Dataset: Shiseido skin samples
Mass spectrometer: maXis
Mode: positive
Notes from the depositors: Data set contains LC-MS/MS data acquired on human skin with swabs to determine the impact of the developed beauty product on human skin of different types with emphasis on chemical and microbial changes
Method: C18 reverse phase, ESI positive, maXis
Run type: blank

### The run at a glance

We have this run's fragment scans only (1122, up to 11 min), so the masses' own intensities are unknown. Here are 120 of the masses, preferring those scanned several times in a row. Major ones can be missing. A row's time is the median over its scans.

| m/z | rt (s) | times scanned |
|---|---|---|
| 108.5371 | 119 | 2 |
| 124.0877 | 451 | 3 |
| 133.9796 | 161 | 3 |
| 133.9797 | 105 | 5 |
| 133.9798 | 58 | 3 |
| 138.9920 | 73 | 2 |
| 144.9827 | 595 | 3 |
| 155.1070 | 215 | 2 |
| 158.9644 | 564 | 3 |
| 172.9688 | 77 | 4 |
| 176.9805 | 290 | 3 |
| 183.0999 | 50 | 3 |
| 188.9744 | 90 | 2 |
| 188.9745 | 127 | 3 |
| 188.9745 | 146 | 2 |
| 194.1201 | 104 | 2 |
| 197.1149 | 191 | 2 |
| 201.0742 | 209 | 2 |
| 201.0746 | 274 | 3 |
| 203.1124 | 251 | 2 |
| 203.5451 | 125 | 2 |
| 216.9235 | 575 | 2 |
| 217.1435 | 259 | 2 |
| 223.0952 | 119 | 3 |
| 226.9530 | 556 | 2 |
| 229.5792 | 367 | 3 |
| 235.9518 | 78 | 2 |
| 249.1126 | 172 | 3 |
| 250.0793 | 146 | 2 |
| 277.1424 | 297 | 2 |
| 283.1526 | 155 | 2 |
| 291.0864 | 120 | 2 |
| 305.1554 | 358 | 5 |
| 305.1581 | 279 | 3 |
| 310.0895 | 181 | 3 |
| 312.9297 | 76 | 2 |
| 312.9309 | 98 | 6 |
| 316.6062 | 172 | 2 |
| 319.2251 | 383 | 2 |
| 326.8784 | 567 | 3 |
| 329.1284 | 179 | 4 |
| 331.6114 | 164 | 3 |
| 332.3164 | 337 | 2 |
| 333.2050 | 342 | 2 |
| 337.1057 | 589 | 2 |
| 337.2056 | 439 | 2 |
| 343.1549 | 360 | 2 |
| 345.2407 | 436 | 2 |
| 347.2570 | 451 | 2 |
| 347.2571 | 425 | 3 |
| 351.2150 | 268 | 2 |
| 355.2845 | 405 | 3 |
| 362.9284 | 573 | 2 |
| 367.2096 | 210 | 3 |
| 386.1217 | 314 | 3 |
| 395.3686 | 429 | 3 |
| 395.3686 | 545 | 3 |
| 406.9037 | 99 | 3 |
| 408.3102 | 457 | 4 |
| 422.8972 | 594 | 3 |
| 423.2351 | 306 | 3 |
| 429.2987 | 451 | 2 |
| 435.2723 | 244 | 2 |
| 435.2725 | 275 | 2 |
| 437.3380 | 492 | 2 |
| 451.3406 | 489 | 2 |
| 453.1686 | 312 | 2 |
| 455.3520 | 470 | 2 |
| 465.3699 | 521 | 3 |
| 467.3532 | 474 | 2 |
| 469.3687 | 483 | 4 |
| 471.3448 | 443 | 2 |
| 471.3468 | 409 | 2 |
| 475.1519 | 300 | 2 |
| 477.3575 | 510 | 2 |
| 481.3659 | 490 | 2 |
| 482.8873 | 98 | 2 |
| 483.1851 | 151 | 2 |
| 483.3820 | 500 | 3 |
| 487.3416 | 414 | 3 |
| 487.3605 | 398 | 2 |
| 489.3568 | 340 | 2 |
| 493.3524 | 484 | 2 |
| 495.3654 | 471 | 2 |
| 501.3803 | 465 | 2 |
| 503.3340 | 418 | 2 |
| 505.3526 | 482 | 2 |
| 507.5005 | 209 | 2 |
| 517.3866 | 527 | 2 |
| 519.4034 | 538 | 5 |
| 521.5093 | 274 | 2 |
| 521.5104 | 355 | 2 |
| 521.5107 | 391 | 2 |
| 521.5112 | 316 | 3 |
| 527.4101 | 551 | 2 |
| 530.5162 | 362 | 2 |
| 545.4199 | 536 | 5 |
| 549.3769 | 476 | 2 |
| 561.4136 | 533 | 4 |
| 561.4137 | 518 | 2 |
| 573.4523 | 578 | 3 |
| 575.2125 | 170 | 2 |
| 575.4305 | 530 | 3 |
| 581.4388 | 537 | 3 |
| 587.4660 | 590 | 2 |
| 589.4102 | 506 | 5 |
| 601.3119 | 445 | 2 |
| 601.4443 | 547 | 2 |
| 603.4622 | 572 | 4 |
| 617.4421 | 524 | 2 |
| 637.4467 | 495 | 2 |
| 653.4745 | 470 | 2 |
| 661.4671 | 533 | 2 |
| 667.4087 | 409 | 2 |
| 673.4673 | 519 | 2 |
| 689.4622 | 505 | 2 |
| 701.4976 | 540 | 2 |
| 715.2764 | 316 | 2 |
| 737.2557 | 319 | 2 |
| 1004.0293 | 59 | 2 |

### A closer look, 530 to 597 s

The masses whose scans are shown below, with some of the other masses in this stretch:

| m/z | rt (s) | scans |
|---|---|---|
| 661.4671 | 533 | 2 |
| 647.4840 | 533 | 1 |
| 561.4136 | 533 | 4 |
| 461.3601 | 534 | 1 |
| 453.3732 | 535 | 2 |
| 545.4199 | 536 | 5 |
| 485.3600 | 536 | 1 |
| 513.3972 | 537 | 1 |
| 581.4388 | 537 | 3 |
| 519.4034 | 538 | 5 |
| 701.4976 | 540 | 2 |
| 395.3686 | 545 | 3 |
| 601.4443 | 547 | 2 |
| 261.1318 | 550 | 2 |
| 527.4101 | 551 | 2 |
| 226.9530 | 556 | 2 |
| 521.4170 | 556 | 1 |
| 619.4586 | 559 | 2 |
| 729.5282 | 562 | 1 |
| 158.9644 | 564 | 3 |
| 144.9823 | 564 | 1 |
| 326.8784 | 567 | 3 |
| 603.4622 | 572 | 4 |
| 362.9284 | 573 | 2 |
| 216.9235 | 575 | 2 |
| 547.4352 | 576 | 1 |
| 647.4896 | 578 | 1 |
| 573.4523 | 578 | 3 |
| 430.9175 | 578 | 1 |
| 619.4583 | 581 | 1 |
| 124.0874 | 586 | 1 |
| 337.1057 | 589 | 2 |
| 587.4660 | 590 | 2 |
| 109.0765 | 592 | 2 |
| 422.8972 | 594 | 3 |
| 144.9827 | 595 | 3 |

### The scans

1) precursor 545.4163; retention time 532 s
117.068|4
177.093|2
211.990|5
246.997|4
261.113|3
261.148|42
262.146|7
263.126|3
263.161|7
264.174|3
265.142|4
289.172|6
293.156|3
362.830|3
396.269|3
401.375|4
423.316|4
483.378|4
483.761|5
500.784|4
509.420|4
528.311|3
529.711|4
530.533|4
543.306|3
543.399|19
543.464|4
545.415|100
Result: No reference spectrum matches. Tentative formulas, best first: C29H57N2O7+, score 0.08.

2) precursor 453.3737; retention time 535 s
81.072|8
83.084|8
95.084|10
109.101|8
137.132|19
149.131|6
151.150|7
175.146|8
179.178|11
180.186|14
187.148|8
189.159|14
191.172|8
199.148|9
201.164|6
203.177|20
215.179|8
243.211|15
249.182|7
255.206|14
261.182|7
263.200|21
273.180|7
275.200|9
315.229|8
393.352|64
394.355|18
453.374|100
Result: Best ion formula, uncertain: C31H49O2+.
Annotated peaks: m/z 453.374 precursor | m/z 393.352 C29H45+ loss of C2H4O2 | m/z 315.229 C21H31O2+ | m/z 275.200 C18H27O2+ | m/z 263.200 C17H27O2+ | m/z 249.182 C16H25O2+ | m/z 243.211 C18H27+ | m/z 215.179 C16H23+ | m/z 201.164 C15H21+ | m/z 199.148 C15H19+ | m/z 187.148 C14H19+ | m/z 179.178 C13H23+ | m/z 175.146 C13H19+ | m/z 151.150 C11H19+ | m/z 137.132 C10H17+ | m/z 109.101 C8H13+ | m/z 95.084 C7H11+ | m/z 83.084 C6H11+ | m/z 81.072 C6H9+

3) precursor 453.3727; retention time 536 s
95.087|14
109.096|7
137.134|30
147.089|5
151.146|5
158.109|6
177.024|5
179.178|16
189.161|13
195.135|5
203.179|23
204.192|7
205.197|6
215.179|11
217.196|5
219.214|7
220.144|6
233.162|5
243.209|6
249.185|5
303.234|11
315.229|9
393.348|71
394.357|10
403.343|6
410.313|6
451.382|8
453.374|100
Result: Best ion formula, uncertain: C31H49O2+.
Annotated peaks: m/z 453.374 precursor | m/z 393.348 C29H45+ loss of C2H4O2 | m/z 315.229 C21H31O2+ | m/z 303.234 C20H31O2+ | m/z 249.185 C16H25O2+ | m/z 243.209 C18H27+ | m/z 217.196 C16H25+ | m/z 215.179 C16H23+ | m/z 205.197 C15H25+ | m/z 203.179 C15H23+ | m/z 179.178 C13H23+ | m/z 151.146 C11H19+ | m/z 137.134 C10H17+ | m/z 95.087 C7H11+

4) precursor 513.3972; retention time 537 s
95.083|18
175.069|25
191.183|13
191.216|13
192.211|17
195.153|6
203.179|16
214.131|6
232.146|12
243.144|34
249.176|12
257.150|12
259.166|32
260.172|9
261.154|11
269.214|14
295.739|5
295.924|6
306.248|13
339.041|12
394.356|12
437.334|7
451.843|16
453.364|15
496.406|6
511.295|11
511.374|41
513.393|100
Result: Best ion formula, uncertain: C33H53O4+. This scan alone may not settle the call. Much of the strong signal is not assigned to this ion.

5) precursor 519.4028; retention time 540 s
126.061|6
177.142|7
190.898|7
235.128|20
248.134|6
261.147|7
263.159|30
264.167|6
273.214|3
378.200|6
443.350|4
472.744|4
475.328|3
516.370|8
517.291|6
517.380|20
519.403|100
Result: Best ion formula, uncertain: C30H56NaO5+. This scan alone may not settle the call.

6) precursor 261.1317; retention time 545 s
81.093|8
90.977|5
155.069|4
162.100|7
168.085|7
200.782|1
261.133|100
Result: Best ion formula, uncertain: C10H22NaO6+. Another ion of the same compound would help confirm this.

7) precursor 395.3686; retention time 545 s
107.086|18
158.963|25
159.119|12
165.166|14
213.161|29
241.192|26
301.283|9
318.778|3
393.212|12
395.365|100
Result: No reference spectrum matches. No formula scored well. Small ions: 165.166 C12H21+, 107.086 C8H11+.

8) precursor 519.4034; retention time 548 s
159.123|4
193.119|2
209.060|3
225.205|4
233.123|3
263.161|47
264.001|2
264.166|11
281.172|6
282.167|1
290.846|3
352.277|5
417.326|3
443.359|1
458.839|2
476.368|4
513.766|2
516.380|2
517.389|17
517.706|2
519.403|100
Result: C30H56NaO5+; most likely C30H56O5 as [M+Na]+. No structure assigned. Likely class: Fatty Acyls. This scan alone may not settle the call.
Annotated peaks: m/z 519.403 precursor | m/z 263.161 C14H24NaO3+ | m/z 193.119 C10H18NaO2+

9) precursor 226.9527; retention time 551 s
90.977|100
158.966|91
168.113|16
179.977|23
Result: Reads as salt cluster ion.

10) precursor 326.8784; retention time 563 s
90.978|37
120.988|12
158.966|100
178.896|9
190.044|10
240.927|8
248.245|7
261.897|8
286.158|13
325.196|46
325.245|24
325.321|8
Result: Reads as inorganic or metal-containing ion. This scan alone may not settle the call.

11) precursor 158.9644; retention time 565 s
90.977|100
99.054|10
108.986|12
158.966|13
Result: Reads as salt cluster ion.

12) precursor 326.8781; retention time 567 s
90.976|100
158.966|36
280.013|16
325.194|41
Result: Likely salt cluster ion: C2H6O6Cl2Na4K+. This scan alone may not settle the call.

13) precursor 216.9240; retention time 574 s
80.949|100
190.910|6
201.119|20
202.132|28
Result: Likely salt cluster ion: C2O2ClF3Na3+. This scan alone may not settle the call.

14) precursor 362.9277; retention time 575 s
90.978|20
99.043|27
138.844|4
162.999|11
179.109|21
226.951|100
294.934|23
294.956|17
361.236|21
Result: Reads as salt cluster ion. This scan alone may not settle the call.

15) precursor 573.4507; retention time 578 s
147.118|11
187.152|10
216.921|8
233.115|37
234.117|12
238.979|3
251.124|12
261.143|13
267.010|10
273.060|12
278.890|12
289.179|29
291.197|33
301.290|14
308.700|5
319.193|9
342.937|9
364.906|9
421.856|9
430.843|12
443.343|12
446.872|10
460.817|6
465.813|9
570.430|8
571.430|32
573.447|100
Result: Best ion formula, uncertain: C36H61O5+.

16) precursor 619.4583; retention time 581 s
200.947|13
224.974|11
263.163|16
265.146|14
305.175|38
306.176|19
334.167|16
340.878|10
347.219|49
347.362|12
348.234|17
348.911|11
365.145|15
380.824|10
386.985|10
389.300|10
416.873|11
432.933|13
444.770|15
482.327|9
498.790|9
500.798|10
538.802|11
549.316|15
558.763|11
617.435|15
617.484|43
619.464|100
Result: Best ion formula, uncertain: C37H63O7+.

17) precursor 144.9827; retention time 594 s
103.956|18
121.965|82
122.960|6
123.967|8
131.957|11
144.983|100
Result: Best ion formula, uncertain: C5H2N2NaS+. This scan alone may not settle the call. Much of the strong signal is not assigned to this ion.

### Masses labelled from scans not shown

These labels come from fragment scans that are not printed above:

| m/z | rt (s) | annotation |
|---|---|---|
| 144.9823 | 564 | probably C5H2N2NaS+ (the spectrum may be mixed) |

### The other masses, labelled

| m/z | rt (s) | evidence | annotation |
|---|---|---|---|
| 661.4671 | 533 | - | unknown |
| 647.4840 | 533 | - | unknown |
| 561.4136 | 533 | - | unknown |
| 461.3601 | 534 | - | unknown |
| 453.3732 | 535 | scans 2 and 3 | tentatively C31H49O2+ |
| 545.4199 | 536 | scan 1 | unknown |
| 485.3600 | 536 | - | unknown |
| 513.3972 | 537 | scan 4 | tentatively C33H53O4+ (the spectrum may be mixed) |
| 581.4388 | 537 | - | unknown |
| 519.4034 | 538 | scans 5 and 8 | probably C30H56O5 [M+Na]+ |
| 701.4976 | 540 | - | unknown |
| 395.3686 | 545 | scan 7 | unknown |
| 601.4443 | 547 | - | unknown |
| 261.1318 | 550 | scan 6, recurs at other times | tentatively C10H22NaO6+ (perhaps background, or a peak's tail) |
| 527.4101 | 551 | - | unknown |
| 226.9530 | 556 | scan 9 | probably a salt cluster ion |
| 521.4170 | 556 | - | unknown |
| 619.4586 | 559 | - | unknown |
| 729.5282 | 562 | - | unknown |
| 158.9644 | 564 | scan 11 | probably a salt cluster ion |
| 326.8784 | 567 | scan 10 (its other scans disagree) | probably an inorganic or metal-containing ion |
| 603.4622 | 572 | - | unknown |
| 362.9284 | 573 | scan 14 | probably a salt cluster ion |
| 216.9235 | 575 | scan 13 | probably a salt cluster ion |
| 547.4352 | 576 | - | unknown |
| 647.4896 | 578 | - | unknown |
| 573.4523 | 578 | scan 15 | tentatively C36H61O5+ |
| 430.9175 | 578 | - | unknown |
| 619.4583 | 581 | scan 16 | tentatively C37H63O7+ |
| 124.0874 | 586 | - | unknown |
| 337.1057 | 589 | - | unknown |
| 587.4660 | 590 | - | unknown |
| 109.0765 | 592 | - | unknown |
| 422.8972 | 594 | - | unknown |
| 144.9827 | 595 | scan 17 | tentatively C5H2N2NaS+ (the spectrum may be mixed) |